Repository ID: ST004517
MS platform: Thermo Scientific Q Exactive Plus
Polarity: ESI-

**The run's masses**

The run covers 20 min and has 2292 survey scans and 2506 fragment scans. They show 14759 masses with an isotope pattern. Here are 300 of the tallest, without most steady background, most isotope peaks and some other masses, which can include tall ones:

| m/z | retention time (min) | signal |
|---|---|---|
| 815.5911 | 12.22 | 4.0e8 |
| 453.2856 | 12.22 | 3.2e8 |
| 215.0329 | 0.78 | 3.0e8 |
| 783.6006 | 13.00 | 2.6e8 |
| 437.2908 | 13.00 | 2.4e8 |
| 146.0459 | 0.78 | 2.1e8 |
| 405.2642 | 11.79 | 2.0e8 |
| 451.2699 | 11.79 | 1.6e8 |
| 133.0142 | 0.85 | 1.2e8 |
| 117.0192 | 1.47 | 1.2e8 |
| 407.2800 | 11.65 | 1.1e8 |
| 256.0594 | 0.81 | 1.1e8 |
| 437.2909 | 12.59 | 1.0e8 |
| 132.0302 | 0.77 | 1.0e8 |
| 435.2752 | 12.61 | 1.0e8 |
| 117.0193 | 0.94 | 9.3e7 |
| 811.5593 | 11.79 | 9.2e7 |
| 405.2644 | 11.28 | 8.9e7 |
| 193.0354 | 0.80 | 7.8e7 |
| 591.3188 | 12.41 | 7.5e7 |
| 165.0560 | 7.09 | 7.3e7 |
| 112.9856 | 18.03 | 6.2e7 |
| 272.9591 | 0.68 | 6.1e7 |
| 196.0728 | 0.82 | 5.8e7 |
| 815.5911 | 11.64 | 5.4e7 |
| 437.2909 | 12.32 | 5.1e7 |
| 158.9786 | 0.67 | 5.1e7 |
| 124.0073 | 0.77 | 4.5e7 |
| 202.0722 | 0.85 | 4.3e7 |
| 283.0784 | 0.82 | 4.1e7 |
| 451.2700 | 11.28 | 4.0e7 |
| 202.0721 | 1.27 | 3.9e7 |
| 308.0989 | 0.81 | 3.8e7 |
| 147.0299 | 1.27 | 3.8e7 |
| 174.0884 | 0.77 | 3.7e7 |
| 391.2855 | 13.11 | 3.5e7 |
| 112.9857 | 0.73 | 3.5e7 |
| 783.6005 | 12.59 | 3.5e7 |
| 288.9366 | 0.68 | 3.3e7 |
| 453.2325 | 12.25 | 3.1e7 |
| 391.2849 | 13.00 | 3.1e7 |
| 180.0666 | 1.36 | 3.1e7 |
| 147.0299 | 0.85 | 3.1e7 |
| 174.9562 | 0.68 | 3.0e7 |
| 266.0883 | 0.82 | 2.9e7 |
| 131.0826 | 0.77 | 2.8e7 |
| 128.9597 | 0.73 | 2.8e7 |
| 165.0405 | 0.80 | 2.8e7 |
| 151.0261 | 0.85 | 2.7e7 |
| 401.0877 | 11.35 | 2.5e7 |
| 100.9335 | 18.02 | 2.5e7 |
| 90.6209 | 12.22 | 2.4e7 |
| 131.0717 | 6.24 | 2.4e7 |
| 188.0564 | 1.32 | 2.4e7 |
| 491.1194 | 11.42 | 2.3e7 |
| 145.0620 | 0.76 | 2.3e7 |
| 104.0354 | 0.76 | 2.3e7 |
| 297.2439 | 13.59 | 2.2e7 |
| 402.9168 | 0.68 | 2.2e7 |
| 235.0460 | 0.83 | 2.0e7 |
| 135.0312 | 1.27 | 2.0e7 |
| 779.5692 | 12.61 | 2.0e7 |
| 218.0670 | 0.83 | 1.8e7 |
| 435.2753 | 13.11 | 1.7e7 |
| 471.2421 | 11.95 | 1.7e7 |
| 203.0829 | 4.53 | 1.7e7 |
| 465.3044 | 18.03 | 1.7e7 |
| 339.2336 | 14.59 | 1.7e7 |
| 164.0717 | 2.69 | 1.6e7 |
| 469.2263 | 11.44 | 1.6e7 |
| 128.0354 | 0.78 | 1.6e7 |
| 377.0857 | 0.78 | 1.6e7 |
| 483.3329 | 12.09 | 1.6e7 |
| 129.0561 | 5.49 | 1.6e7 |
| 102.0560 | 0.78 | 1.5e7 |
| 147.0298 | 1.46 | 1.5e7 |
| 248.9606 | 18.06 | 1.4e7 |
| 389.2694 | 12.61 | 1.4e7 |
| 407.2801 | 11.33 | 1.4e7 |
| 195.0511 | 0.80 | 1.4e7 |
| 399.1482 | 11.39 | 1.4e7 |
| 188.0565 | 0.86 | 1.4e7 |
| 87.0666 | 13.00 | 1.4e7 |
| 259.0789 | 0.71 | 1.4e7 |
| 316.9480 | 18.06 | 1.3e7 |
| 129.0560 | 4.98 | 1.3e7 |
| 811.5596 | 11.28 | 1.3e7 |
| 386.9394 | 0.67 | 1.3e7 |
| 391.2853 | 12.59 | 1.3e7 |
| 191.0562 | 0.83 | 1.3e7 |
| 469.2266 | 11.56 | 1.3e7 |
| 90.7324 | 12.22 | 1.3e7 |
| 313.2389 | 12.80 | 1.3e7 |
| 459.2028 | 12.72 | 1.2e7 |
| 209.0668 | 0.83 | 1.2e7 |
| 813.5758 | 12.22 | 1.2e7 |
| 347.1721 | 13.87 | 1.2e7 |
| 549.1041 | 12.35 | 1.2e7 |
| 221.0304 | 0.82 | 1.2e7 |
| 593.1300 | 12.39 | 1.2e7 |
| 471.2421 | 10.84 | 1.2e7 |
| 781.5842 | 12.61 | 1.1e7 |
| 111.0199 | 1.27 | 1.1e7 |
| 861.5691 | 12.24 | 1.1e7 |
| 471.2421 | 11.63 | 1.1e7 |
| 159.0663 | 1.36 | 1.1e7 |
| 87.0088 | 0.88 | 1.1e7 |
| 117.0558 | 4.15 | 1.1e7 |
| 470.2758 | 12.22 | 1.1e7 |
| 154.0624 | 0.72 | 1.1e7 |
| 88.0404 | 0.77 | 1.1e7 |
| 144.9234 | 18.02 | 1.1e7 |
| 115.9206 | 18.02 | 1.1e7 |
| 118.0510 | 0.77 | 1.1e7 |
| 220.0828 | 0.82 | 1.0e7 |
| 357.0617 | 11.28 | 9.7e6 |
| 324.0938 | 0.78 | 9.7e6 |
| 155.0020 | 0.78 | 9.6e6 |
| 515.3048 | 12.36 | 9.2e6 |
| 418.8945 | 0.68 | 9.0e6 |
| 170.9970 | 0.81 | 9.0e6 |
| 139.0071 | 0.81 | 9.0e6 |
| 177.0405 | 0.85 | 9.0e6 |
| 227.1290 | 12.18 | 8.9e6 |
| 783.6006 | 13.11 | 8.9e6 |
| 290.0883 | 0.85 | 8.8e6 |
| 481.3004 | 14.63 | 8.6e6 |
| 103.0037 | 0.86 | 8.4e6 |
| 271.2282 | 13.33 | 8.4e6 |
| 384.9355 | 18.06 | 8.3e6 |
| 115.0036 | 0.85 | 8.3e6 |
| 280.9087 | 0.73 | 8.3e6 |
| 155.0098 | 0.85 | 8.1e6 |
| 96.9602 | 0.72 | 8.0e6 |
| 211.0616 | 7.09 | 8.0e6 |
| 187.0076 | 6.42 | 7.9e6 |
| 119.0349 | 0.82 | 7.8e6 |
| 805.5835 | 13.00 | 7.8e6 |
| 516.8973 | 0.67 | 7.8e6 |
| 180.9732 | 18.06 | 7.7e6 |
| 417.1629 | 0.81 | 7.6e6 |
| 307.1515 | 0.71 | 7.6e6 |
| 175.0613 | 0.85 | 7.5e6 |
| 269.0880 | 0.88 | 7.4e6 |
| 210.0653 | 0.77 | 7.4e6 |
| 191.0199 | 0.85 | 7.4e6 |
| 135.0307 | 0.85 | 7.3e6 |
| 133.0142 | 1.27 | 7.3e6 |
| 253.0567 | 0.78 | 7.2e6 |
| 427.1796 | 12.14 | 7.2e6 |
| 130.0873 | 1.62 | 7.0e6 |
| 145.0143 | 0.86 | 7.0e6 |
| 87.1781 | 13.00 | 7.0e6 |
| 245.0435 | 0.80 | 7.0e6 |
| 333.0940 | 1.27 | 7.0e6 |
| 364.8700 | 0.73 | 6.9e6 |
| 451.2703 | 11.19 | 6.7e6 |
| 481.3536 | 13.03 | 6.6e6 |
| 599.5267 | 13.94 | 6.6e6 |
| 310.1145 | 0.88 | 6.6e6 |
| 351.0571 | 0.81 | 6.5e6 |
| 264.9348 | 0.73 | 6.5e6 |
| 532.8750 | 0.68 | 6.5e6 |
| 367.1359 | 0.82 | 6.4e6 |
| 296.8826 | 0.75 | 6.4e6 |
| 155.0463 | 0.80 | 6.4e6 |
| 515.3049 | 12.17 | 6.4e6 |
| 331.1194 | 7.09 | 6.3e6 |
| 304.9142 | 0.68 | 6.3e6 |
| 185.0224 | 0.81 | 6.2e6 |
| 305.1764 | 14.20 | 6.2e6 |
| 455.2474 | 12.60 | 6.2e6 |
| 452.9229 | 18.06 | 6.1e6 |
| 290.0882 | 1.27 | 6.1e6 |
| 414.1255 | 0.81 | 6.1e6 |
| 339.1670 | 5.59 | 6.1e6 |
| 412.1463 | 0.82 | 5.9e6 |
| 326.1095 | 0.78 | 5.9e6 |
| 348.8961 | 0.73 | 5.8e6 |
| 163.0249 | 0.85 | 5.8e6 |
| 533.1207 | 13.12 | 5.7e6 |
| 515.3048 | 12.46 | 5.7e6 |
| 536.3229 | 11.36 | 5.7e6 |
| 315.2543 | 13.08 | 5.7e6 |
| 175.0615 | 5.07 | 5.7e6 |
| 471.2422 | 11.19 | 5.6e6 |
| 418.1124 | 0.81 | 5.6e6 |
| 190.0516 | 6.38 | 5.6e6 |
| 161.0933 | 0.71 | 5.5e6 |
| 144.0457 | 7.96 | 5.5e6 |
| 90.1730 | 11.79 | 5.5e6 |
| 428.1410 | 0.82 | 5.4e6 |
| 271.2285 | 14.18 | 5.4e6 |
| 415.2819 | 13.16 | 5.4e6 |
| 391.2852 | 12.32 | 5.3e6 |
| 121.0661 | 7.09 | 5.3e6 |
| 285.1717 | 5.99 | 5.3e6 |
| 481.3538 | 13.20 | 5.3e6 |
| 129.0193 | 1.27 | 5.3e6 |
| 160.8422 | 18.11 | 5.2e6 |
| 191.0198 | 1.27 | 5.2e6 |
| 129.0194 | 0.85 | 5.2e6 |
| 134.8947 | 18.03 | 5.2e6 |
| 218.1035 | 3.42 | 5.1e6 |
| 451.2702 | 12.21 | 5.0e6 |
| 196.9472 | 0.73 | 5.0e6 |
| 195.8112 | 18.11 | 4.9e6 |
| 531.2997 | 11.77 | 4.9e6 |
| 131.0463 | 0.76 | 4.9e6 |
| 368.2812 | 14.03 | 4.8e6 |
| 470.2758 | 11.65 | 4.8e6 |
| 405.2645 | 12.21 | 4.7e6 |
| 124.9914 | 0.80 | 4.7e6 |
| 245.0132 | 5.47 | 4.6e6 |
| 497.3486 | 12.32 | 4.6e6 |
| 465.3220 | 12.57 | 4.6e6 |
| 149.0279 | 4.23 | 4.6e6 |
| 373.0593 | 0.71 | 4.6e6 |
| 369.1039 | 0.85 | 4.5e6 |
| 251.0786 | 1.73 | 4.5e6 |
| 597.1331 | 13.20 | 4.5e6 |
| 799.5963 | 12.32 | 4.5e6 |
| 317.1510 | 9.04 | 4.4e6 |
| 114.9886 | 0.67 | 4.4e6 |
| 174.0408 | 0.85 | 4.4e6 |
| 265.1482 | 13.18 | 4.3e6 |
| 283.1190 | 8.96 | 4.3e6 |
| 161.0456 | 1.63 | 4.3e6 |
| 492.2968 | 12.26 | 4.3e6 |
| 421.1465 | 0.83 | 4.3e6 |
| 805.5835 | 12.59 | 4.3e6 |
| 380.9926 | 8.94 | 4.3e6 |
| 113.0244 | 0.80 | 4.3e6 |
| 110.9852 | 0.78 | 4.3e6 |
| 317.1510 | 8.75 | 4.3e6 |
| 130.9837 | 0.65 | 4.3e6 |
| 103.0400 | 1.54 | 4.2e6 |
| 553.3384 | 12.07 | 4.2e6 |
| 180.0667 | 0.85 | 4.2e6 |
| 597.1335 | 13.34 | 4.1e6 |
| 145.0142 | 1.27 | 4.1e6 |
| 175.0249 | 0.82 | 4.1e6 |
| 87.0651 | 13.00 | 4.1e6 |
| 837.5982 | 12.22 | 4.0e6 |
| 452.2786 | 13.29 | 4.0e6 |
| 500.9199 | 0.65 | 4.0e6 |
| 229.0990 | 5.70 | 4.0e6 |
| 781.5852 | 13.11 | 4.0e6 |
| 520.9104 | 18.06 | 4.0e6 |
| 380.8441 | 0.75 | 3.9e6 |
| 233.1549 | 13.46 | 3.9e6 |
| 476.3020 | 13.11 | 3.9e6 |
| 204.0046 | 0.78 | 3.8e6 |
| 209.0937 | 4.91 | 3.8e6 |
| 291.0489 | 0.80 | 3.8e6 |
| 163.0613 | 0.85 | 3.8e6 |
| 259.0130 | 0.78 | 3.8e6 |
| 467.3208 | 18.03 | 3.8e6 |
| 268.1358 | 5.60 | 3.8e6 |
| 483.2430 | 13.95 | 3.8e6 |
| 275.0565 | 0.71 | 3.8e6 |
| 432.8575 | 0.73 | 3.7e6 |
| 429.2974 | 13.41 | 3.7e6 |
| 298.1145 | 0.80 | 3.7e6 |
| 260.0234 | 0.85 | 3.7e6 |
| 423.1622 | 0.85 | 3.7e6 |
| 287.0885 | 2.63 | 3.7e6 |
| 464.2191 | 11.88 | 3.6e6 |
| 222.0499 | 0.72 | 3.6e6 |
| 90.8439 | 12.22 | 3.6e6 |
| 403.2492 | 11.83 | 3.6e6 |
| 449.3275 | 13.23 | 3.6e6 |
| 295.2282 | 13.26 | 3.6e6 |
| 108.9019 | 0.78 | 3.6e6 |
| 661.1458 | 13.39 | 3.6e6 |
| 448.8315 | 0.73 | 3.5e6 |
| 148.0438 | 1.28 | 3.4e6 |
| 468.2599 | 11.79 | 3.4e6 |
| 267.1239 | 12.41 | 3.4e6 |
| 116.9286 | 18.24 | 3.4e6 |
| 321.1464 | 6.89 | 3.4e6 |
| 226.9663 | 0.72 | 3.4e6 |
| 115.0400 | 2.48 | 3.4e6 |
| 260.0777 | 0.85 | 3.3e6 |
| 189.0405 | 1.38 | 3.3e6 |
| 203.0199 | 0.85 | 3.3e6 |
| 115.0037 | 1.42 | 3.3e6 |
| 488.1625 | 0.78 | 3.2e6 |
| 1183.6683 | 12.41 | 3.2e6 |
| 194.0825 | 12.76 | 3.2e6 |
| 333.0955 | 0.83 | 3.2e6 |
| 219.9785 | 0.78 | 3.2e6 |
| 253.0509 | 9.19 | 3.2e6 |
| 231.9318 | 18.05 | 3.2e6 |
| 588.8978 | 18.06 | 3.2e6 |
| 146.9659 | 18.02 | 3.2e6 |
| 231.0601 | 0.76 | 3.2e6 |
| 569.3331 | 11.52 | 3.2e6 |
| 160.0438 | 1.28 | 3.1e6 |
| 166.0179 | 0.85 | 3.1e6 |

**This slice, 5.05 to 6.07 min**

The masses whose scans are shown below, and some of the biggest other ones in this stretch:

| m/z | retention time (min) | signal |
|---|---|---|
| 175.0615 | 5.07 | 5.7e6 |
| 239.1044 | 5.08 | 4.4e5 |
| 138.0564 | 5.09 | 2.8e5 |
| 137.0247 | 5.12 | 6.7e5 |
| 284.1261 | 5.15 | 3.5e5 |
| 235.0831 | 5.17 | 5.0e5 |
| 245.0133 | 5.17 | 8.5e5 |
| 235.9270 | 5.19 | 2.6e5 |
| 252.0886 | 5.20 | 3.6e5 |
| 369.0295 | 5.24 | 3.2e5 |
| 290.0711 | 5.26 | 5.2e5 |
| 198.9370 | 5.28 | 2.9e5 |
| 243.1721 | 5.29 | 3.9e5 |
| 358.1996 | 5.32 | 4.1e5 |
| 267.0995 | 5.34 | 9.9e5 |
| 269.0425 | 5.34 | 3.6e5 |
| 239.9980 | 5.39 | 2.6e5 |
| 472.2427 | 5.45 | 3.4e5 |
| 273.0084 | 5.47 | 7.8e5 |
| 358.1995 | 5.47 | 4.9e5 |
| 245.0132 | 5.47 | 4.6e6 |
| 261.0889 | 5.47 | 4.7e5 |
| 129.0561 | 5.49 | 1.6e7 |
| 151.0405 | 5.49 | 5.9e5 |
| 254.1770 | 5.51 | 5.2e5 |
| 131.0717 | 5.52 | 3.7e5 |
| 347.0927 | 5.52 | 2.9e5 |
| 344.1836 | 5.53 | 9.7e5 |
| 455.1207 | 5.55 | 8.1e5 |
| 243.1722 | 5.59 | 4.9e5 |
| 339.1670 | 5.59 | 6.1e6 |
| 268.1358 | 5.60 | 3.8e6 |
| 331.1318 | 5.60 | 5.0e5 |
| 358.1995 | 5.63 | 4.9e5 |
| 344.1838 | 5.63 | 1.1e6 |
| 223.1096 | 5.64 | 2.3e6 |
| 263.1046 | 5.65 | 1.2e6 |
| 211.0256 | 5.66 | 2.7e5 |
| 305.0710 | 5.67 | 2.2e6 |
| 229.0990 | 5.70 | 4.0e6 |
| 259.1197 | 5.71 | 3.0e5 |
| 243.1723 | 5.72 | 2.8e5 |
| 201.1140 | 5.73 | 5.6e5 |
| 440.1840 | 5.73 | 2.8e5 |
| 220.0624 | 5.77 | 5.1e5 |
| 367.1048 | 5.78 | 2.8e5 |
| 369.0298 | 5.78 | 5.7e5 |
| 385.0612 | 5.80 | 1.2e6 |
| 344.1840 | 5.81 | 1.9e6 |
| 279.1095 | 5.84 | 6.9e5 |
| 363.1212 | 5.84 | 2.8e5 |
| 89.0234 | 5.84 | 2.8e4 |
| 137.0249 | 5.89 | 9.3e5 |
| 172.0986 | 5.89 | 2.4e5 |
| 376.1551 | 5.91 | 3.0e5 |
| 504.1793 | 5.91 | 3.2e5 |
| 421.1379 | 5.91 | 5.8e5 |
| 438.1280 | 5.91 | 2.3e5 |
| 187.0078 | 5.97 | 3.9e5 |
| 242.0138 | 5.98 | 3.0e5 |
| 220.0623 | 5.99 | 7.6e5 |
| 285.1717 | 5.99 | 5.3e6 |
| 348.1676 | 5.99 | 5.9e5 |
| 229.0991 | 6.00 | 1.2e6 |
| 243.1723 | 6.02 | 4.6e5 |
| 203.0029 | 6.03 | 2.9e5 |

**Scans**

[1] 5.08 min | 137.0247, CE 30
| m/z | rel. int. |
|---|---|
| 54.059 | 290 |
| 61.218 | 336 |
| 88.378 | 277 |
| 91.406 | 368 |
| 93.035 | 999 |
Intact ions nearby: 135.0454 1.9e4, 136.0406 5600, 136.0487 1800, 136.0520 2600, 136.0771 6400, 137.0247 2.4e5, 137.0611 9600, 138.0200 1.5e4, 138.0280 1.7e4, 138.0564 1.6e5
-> Ion formula C7H5O3-; adduct and structure open. This scan alone may not settle the call. Some main peaks are unassigned, so the spectrum may be mixed.

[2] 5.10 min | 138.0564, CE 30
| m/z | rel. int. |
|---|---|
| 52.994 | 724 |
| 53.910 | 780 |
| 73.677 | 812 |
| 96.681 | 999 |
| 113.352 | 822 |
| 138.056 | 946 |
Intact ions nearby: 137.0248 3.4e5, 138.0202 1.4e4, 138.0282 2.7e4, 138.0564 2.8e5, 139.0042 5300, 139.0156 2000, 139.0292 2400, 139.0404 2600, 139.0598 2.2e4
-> Best ion formula, uncertain: C7H8NO2-. This scan alone may not settle the call. Some main peaks are unassigned, so the spectrum may be mixed.

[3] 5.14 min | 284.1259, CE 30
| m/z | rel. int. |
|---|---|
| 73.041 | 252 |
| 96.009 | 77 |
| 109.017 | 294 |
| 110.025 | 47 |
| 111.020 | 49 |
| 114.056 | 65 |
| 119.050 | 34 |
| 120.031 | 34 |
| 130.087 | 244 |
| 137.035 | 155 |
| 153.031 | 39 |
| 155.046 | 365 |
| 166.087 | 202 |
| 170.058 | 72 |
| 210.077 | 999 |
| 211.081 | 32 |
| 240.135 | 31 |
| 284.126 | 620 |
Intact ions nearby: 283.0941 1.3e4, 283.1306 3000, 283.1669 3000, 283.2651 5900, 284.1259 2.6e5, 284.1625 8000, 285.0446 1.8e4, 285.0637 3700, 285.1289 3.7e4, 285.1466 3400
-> Best ion formula, uncertain: C12H18N3O5-.
Fragment ions:
  284.126: C12H18N3O5- precursor
  210.077: C10H12NO4- (loss of C2H6N2O)
  170.058: C6H8N3O3-
  166.087: C9H12NO2-
  155.046: C6H7N2O3-
  137.035: C6H5N2O2-
  130.087: C6H12NO2-
  114.056: C5H8NO2-
  110.025: C5H4NO2-
  109.017: C5H3NO2-•
  96.009: C4H2NO2-
  73.041: C2H5N2O-

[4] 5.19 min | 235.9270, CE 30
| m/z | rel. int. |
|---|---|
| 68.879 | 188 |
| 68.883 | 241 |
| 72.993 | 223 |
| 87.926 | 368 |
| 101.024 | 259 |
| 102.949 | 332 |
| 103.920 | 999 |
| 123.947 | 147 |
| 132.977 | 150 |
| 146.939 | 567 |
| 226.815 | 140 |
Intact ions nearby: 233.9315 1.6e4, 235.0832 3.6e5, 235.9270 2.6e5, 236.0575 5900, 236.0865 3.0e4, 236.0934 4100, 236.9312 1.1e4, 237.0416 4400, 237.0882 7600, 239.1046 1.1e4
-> Likely inorganic or metal-containing ion.

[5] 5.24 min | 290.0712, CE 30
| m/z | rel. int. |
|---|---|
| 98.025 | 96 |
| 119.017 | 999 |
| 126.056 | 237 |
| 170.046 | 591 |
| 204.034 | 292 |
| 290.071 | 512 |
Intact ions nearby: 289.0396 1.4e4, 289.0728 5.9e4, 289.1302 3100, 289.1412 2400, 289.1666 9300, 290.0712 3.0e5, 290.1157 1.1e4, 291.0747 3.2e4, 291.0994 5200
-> Tentative formulas, best first: C11H16NO6S-, score 0.86. If right, neutral C11H17NO6S, [M-H]-. Under C11H16NO6S-: peaks explained: 204.034 C7H10NO4S-, 170.046 C7H8NO4-, 126.056 C6H8NO2-, 119.017 C4H7O2S-, 98.025 C4H4NO2-.

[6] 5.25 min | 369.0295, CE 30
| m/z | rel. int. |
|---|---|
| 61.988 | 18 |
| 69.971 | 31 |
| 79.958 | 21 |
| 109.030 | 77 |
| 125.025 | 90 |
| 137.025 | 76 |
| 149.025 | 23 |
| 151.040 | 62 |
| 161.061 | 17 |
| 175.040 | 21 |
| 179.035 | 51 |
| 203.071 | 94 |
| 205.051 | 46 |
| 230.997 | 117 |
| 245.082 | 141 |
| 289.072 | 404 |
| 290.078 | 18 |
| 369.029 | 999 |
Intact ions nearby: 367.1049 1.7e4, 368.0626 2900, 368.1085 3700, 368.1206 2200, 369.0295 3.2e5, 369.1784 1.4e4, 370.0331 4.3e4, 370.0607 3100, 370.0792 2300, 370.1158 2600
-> [M-H]- of C15H14O9S; a weak lead is Catechin 3'-sulfate, O=S(=O)(O)Oc1cc(C2Oc3cc(O)cc(O)c3CC2O)ccc1O or something close to it. Class: Flavonoids.
Fragment ions:
  369.029: C15H13O9S- precursor
  289.072: C15H13O6- (loss of SO3)
  245.082: C14H13O4-
  230.997: C8H7O6S-
  205.051: C11H9O4-
  203.071: C12H11O3-
  179.035: C9H7O4-
  175.040: C10H7O3-
  161.061: C10H9O2-
  151.040: C8H7O3-
  149.025: C8H5O3-
  137.025: C7H5O3-
  125.025: C6H5O3-
  109.030: C6H5O2-

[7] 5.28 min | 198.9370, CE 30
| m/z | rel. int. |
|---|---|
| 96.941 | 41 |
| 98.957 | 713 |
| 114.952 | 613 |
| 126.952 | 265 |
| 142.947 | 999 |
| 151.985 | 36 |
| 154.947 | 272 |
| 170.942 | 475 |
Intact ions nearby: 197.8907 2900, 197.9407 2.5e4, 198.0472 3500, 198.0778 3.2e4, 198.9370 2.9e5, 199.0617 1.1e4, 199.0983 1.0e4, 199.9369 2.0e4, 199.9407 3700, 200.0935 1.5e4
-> Likely inorganic or metal-containing ion.

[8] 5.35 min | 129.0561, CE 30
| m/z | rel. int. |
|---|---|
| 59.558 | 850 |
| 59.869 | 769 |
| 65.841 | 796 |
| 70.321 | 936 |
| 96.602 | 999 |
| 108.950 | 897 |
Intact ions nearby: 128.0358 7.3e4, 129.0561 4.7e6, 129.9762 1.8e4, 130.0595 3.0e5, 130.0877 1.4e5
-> Ion formula C6H9O3-; adduct and structure open. This scan alone may not settle the call. Some main peaks are unassigned, so the spectrum may be mixed.

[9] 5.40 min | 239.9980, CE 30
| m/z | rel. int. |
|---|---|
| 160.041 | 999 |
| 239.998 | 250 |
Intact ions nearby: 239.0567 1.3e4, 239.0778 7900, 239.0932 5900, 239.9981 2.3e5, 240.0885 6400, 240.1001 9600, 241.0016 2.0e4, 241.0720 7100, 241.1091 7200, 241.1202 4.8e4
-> Likely formula C9H7NO5S ([M-H]-, ion C9H6NO5S-).
Fragment ions:
  239.998: C9H6NO5S- precursor
  160.041: C9H6NO2- (loss of SO3)

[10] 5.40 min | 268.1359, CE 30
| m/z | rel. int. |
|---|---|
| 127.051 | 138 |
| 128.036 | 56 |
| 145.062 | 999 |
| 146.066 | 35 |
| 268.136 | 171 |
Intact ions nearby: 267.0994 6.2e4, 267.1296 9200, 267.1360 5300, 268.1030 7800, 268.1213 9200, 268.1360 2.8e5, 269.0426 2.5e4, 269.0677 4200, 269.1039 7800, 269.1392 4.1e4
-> Unknown.

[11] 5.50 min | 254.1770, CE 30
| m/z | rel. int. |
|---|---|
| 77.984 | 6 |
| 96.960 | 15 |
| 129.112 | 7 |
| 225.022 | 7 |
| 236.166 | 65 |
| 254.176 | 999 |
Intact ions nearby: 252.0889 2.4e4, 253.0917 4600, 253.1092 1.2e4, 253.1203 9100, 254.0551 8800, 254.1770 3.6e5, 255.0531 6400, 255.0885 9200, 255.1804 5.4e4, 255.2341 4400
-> Best ion formula, uncertain: C14H24NO3-.
Fragment ions:
  254.176: C14H24NO3- precursor
  236.166: C14H22NO2- (loss of H2O)

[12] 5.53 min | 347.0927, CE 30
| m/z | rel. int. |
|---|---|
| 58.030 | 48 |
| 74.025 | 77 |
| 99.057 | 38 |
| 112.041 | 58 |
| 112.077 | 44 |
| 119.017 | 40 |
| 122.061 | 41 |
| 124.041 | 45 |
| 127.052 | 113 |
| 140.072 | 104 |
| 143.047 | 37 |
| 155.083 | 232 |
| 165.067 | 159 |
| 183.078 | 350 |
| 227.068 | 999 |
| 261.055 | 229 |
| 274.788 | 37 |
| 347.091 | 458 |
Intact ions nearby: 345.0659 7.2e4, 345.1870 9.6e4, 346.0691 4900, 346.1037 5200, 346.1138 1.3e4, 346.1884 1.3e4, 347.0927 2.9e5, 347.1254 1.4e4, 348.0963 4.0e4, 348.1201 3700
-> Tentative formulas, best first: C13H19N2O7S-, score 0.53. If right, neutral C13H20N2O7S, [M-H]-. Under C13H19N2O7S-: assigned product ions: 261.055 C9H13N2O5S-, 227.068 C9H11N2O5-, 183.078 C8H11N2O3-, 165.067 C8H9N2O2-, 155.083 C7H11N2O2-, 140.072 C7H10NO2-, 127.052 C5H7N2O2-, 124.041 C6H6NO2-, 122.061 C7H8NO-, 112.077 C6H10NO-, 112.041 C5H6NO2-, 74.025 C2H4NO2-, 58.030 C2H4NO-.

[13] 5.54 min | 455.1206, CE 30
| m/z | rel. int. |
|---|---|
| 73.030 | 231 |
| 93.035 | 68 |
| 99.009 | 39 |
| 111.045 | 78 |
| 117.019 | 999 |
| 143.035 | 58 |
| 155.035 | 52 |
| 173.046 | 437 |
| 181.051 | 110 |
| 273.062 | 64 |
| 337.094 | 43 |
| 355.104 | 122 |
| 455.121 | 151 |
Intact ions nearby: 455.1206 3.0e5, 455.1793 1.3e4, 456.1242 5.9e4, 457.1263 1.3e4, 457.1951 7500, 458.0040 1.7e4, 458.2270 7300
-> Best ion formula, uncertain: C20H23O12-.
Fragment ions:
  455.121: C20H23O12- precursor
  355.104: C16H19O9-
  337.094: C16H17O8-
  273.062: C11H13O8-
  181.051: C9H9O4-
  173.046: C7H9O5-
  155.035: C7H7O4-
  143.035: C6H7O4-
  117.019: C4H5O4-
  111.045: C6H7O2-
  93.035: C6H5O-
  73.030: C3H5O2-

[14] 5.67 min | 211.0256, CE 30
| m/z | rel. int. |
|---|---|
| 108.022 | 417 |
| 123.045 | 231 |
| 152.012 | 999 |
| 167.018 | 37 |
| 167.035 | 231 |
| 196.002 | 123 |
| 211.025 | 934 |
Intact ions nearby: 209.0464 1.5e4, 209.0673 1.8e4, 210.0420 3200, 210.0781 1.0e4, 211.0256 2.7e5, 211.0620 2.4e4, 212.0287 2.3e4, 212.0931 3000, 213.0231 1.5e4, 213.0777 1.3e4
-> Ion formula C9H7O6-; adduct and structure open. Class: Benzene and substituted derivatives.
Fragment ions:
  211.025: C9H7O6- precursor
  167.035: C8H7O4- (loss of CO2)
  152.012: C7H4O4-•
  123.045: C7H7O2- (loss of C2O4)
  108.022: C6H4O2-•

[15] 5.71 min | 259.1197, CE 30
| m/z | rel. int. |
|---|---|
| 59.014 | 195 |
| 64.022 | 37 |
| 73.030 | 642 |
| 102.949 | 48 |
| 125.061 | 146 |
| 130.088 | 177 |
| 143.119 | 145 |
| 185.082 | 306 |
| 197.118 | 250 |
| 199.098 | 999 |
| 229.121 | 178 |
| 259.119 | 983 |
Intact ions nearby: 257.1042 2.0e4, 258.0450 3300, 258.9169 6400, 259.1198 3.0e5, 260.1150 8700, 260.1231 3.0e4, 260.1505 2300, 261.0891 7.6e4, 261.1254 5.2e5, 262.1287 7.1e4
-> Best ion formula, uncertain: C12H19O6-.
Fragment ions:
  259.119: C12H19O6- precursor
  199.098: C10H15O4- (loss of C2H4O2)
  197.118: C11H17O3- (loss of CH2O3)
  185.082: C9H13O4- (loss of C3H6O2)
  125.061: C7H9O2-
  73.030: C3H5O2-
  59.014: C2H3O2-

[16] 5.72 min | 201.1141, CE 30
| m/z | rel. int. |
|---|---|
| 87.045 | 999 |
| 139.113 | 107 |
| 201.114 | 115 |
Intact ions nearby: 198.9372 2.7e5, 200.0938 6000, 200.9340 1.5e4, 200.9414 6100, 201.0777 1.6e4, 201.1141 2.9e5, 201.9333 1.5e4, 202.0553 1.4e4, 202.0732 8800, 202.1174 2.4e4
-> Likely formula C10H18O4 ([M-H]-, ion C10H17O4-).
Fragment ions:
  201.114: C10H17O4- precursor
  139.113: C9H15O- (loss of CH2O3)
  87.045: C4H7O2-

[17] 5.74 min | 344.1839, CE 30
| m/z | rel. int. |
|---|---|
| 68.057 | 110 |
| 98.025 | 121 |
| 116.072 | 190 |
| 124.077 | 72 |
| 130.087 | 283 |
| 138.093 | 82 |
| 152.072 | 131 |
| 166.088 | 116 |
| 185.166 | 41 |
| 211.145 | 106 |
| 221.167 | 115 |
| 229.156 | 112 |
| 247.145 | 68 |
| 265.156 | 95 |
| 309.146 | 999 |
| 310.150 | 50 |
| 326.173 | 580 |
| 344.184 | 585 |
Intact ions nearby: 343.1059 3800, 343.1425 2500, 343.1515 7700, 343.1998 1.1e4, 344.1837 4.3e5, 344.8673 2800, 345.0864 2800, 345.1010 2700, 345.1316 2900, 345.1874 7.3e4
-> Likely formula C15H27N3O6 ([M-H]-, ion C15H26N3O6-). Class: Polypeptides.
Fragment ions:
  344.184: C15H26N3O6- precursor
  326.173: C15H24N3O5- (loss of H2O)
  309.146: C15H21N2O5- (loss of H2O + NH3)
  265.156: C14H21N2O3- (loss of CH5NO3)
  247.145: C14H19N2O2-
  229.156: C11H21N2O3-
  211.145: C11H19N2O2-
  185.166: C10H21N2O-
  166.088: C9H12NO2-
  152.072: C8H10NO2-
  138.093: C8H12NO-
  130.087: C6H12NO2-
  124.077: C7H10NO-
  116.072: C5H10NO2-
  98.025: C4H4NO2-
Structure candidates for C15H27N3O6 [M-H]-, most likely first:
  Asp-Leu-Val, CC(C)CC(NC(=O)C(N)CC(=O)O)C(=O)NC(C(=O)O)C(C)C, p=0.08
  Asp-Val-Ile, CCC(C)C(NC(=O)C(NC(=O)C(N)CC(=O)O)C(C)C)C(=O)O, p=0.07
  Asp-Val-Leu, CC(C)CC(NC(=O)C(NC(=O)C(N)CC(=O)O)C(C)C)C(=O)O, p=0.06
  Asp-Ile-Val, CCC(C)C(NC(=O)C(N)CC(=O)O)C(=O)NC(C(=O)O)C(C)C, p=0.04
  not listed, p=0.75

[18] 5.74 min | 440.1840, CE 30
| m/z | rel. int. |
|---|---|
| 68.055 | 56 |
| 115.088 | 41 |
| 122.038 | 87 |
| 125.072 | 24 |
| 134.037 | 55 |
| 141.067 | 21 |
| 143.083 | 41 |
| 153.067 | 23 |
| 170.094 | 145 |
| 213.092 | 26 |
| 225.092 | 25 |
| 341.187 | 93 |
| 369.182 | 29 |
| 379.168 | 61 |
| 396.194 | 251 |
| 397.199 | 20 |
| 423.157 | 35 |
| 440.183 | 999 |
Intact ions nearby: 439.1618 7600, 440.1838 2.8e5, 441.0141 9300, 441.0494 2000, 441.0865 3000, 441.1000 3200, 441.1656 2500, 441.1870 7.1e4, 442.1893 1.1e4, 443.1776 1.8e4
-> Best ion formula, uncertain: C23H26N3O6-.
Fragment ions:
  440.183: C23H26N3O6- precursor
  423.157: C23H23N2O6- (loss of NH3)
  396.194: C22H26N3O4- (loss of CO2)
  379.168: C22H23N2O4- (loss of CH3NO2)
  369.182: C21H25N2O4- (loss of C2HNO2)
  341.187: C20H25N2O3- (loss of C3HNO3)
  225.092: C15H13O2-
  213.092: C14H13O2-
  170.094: C7H12N3O2-
  153.067: C7H9N2O2-
  143.083: C6H11N2O2-
  141.067: C6H9N2O2-
  134.037: C8H6O2-•
  125.072: C6H9N2O-
  122.038: C7H6O2-•
  115.088: C5H11N2O-

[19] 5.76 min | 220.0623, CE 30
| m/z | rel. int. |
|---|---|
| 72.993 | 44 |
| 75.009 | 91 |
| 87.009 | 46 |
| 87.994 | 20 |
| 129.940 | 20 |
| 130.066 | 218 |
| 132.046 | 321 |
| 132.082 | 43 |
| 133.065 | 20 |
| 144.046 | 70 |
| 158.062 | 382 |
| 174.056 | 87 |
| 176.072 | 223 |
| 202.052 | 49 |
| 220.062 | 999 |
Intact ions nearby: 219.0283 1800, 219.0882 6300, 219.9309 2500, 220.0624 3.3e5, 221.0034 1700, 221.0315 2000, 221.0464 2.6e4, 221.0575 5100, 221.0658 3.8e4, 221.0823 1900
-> Ion formula C11H10NO4-; adduct and structure open. Class: Indoles and derivatives.
Fragment ions:
  220.062: C11H10NO4- precursor
  202.052: C11H8NO3- (loss of H2O)
  176.072: C10H10NO2- (loss of CO2)
  174.056: C10H8NO2- (loss of CH2O2)
  158.062: C10H8NO- (loss of CH2O3)
  144.046: C9H6NO- (loss of C2H4O3)
  133.065: C9H9O- (loss of C2HNO3)
  132.082: C9H10N- (loss of C2O4)
  132.046: C8H6NO- (loss of C3H4O3)
  130.066: C9H8N- (loss of C2H2O4)
  87.009: C3H3O3-
  75.009: C2H3O3-
  72.993: C2HO3-

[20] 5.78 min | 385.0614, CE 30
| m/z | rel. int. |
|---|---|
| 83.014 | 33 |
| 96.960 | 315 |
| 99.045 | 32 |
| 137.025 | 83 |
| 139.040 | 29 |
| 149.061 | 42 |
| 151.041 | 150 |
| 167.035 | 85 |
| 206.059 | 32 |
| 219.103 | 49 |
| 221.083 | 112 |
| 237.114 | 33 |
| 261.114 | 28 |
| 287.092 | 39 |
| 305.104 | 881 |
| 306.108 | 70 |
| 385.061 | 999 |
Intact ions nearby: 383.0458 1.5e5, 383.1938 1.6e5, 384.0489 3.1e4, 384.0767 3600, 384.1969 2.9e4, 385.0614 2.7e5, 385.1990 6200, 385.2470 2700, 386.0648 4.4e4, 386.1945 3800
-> Likely formula C16H18O9S ([M-H]-, ion C16H17O9S-).
Fragment ions:
  385.061: C16H17O9S- precursor
  305.104: C16H17O6- (loss of SO3)
  287.092: C16H15O5- (loss of H2O4S)
  221.083: C12H13O4-
  219.103: C13H15O3-
  167.035: C8H7O4-
  151.041: C8H7O3-
  149.061: C9H9O2-
  137.025: C7H5O3-
  96.960: HO4S-

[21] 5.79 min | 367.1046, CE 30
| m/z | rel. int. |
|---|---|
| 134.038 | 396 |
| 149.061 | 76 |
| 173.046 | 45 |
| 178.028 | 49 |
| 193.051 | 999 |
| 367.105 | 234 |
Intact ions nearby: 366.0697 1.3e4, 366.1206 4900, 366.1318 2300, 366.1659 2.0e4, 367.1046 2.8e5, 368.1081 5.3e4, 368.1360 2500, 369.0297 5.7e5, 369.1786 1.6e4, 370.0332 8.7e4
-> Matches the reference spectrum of 3-O-Feruloylquinic acid. Formula C17H20O9, ion [M-H]-, structure COc1cc(C=CC(=O)OC2CC(O)(C(=O)O)CC(O)C2O)ccc1O. Compound class: Organic oxygen compounds > Organooxygen compounds.
Fragment ions:
  367.105: C17H19O9- precursor
  193.051: C10H9O4- (*OC(=O)C=Cc1ccc(O)c(OC)c1)
  173.046: C7H9O5- (*C1CC(O)(C(=O)O)CC(O)C1O)
  149.061: C9H9O2- (*C=Cc1ccc(O)c(OC)c1)
  134.038: C8H6O2-•

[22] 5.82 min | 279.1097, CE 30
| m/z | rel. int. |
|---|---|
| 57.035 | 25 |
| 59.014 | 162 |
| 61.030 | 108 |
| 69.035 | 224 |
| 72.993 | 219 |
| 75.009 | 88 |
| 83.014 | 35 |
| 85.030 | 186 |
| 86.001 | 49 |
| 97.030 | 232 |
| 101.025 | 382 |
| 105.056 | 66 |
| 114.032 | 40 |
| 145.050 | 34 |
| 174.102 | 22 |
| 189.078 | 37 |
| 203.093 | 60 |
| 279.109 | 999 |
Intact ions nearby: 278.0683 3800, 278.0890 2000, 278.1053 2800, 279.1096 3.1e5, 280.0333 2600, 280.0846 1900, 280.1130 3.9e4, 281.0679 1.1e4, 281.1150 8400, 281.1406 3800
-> Ion formula C11H19O8-; adduct and structure open.
Fragment ions:
  279.109: C11H19O8- precursor
  203.093: C9H15O5- (loss of C2H4O3)
  189.078: C8H13O5- (loss of C3H6O3)
  145.050: C6H9O4-
  105.056: C4H9O3-
  101.025: C4H5O3-
  97.030: C5H5O2-
  85.030: C4H5O2-
  83.014: C4H3O2-
  75.009: C2H3O3-
  72.993: C2HO3-
  69.035: C4H5O-
  61.030: C2H5O2-
  59.014: C2H3O2-
  57.035: C3H5O-

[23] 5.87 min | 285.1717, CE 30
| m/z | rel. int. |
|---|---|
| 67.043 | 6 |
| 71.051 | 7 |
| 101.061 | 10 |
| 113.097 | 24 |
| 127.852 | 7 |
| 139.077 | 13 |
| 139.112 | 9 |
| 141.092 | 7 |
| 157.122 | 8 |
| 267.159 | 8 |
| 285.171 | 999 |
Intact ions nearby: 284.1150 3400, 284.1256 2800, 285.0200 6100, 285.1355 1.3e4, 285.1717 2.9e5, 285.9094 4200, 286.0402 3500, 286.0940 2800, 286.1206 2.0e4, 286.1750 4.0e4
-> Likely formula C15H26O5 ([M-H]-, ion C15H25O5-).
Fragment ions:
  285.171: C15H25O5- precursor
  267.159: C15H23O4- (loss of H2O)
  141.092: C8H13O2-
  139.112: C9H15O-
  139.077: C8H11O2-
  113.097: C7H13O-
  101.061: C5H9O2-
  71.051: C4H7O-

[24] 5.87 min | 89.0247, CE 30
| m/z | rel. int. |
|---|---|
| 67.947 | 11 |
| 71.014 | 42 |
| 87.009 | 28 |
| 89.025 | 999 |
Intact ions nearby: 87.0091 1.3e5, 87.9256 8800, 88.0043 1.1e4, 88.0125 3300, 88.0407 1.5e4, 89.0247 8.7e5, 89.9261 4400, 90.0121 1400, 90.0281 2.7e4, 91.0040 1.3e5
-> Likely formula C3H6O3 ([M-H]-, ion C3H5O3-).
Fragment ions:
  89.025: C3H5O3- precursor
  71.014: C3H3O2- (loss of H2O)

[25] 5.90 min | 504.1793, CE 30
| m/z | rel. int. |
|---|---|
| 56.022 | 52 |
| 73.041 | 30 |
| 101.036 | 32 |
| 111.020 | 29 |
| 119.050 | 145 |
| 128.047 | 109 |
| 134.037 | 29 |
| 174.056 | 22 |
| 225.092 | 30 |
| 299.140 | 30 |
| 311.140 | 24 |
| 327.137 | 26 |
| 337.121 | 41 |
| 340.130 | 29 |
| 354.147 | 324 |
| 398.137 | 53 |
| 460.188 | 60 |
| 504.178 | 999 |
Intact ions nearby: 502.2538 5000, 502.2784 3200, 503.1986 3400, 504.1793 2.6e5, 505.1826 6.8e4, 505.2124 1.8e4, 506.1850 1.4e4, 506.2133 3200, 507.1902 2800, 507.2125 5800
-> Mass differences fit CO2 to 460.188.

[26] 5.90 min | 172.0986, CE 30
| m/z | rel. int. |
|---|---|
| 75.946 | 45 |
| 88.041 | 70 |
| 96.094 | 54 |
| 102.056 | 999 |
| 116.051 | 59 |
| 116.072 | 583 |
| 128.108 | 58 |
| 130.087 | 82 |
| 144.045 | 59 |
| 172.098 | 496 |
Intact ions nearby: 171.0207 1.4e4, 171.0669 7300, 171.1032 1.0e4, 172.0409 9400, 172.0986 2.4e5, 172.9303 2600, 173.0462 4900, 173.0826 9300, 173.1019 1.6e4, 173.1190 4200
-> Likely formula C8H15NO3 ([M-H]-, ion C8H14NO3-). Class: Carboxylic acids and derivatives.
Fragment ions:
  172.098: C8H14NO3- precursor
  130.087: C6H12NO2- (loss of C2H2O)
  128.108: C7H14NO- (loss of CO2)
  116.072: C5H10NO2- (loss of C3H4O)
  102.056: C4H8NO2- (loss of C4H6O)
  88.041: C3H6NO2- (loss of C5H8O)
Structure candidates for C8H15NO3 [M-H]-, most likely first:
  3-methyl-2-(propanoylamino)butanoic acid, CCC(=O)NC(C(=O)O)C(C)C, p=0.32
  not listed, p=0.68

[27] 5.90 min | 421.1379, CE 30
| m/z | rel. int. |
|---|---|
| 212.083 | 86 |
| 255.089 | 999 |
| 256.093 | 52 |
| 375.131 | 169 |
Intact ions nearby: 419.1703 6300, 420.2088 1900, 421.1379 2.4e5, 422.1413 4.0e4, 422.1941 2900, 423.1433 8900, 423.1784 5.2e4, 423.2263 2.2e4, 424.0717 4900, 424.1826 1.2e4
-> Ion formula C18H21N4O8-; adduct and structure open. Class: Pteridines and derivatives.
Fragment ions:
  375.131: C17H19N4O6- (loss of CH2O2)
  255.089: C13H11N4O2-
  212.083: C12H10N3O-

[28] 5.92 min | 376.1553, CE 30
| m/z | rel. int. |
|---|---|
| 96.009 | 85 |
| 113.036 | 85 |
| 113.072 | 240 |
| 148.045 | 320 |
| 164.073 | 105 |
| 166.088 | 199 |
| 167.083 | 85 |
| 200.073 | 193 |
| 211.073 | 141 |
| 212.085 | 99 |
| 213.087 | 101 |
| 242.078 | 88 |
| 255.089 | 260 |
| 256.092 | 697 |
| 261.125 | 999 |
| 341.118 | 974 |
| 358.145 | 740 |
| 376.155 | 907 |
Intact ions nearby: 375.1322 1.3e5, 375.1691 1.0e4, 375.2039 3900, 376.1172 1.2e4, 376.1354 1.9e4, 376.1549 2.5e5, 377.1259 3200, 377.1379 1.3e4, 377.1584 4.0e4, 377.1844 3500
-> Best ion formula, uncertain: C15H26N3O6S-.
Fragment ions:
  376.155: C15H26N3O6S- precursor
  358.145: C15H24N3O5S- (loss of H2O)
  341.118: C15H21N2O5S- (loss of H2O + NH3)
  261.125: C14H17N2O3-
  256.092: C14H14N3S-
  242.078: C9H12N3O5-
  213.087: C9H13N2O4-
  211.073: C9H11N2O4-
  167.083: C8H11N2O2-
  148.045: C5H10NO2S-
  113.072: C5H9N2O-
  113.036: C4H5N2O2-
  96.009: C4H2NO2-
Structure candidates for C15H27N3O6S [M-H]-, most likely first:
  Asp-Met-Ile, CCC(C)C(NC(=O)C(CCSC)NC(=O)C(N)CC(=O)O)C(=O)O, p=0.10
  Asp-Leu-Met, CSCCC(NC(=O)C(CC(C)C)NC(=O)C(N)CC(=O)O)C(=O)O, p=0.05
  Asp-Ile-Met, CCC(C)C(NC(=O)C(N)CC(=O)O)C(=O)NC(CCSC)C(=O)O, p=0.04
  not listed, p=0.81

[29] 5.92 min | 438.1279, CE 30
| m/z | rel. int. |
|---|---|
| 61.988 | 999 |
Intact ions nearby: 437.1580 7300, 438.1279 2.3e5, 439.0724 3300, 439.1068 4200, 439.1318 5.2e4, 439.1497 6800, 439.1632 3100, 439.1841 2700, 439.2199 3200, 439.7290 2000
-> Tentative formulas, best first: C16H24NO13-, score 0.23.

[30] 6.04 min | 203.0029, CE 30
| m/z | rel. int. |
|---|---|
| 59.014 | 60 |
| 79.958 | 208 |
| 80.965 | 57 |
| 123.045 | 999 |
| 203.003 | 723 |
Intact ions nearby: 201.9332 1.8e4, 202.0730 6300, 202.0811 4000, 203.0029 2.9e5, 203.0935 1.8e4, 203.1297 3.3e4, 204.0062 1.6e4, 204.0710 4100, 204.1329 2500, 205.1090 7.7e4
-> Likely formula C7H8O5S ([M-H]-, ion C7H7O5S-). Class: Organic sulfuric acids and derivatives.
Fragment ions:
  203.003: C7H7O5S- precursor
  123.045: C7H7O2- (loss of SO3)
  80.965: HO3S-
  59.014: C2H3O2-

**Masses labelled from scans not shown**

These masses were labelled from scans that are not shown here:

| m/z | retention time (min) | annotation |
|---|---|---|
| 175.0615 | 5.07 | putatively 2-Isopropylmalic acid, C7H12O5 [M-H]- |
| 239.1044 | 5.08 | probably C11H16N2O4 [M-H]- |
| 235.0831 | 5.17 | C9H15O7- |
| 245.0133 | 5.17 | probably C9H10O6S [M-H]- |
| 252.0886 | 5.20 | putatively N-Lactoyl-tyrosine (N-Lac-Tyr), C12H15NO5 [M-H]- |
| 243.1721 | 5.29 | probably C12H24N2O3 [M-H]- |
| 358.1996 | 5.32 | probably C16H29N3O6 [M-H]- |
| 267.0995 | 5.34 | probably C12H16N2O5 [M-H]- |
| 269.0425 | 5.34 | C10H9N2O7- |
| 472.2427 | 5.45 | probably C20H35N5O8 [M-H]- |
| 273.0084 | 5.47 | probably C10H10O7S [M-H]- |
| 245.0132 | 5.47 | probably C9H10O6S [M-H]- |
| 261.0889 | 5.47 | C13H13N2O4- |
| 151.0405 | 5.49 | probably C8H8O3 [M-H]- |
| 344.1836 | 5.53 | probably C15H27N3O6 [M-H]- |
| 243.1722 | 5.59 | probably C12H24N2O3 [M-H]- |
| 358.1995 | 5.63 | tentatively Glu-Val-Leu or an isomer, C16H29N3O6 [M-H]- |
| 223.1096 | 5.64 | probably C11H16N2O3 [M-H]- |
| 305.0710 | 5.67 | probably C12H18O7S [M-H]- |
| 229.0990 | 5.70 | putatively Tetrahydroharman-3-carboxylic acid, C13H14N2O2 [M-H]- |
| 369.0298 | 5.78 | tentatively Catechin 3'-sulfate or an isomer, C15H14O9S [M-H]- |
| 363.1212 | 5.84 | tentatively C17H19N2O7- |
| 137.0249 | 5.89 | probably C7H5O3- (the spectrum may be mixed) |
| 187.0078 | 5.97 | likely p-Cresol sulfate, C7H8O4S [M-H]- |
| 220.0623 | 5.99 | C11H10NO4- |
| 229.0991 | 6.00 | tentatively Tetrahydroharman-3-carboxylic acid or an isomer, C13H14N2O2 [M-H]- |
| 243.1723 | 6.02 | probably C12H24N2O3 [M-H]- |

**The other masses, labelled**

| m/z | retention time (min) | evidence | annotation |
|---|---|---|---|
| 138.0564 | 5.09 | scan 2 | tentatively C7H8NO2- (the spectrum may be mixed) |
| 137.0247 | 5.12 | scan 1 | probably C7H5O3- (the spectrum may be mixed) |
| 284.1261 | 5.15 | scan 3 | tentatively C12H18N3O5- |
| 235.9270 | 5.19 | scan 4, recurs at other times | probably an inorganic or metal-containing ion (perhaps background, or a peak's tail) |
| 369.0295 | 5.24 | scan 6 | tentatively Catechin 3'-sulfate or an isomer, C15H14O9S [M-H]- |
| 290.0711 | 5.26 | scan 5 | unlabelled |
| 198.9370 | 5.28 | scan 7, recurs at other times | probably an inorganic or metal-containing ion (perhaps background, or a peak's tail) |
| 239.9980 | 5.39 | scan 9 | probably C9H7NO5S [M-H]- |
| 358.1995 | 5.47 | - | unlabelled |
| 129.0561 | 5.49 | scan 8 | probably C6H9O3- (the spectrum may be mixed) |
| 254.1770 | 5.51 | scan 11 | tentatively C14H24NO3- |
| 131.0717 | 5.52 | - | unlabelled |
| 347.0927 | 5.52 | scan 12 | unlabelled |
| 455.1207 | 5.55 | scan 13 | tentatively C20H23O12- |
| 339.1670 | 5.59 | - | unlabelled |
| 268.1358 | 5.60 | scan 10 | unlabelled |
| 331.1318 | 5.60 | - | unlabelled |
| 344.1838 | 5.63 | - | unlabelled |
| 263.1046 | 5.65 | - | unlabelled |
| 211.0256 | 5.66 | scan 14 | C9H7O6- |
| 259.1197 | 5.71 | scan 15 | tentatively C12H19O6- |
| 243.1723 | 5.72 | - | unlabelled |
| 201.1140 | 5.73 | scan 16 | probably C10H18O4 [M-H]- |
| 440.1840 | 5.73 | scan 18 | tentatively C23H26N3O6- |
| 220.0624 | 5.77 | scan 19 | C11H10NO4- |
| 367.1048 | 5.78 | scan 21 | putatively 3-O-Feruloylquinic acid, C17H20O9 [M-H]- |
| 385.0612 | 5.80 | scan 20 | probably C16H18O9S [M-H]- |
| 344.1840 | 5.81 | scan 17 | probably C15H27N3O6 [M-H]- |
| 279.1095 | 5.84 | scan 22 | C11H19O8- |
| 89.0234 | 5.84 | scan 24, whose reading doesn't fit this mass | unlabelled |
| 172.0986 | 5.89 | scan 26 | probably C8H15NO3 [M-H]- |
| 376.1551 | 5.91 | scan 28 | tentatively C15H26N3O6S- |
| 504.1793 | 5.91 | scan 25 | unlabelled |
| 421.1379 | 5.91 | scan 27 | C18H21N4O8- |
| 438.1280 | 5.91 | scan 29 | unlabelled |
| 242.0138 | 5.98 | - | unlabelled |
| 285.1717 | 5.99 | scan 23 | probably C15H26O5 [M-H]- |
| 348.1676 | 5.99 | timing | probably [M+NO3]- of the molecule that gives 285.1717 (C15H26O5) |
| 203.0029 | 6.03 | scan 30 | probably C7H8O5S [M-H]- |

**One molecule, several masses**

- At 5.99 min, 2 masses probably come from one molecule, C15H26O5: 285.1717 [M-H]- and 348.1676 [M+NO3]-.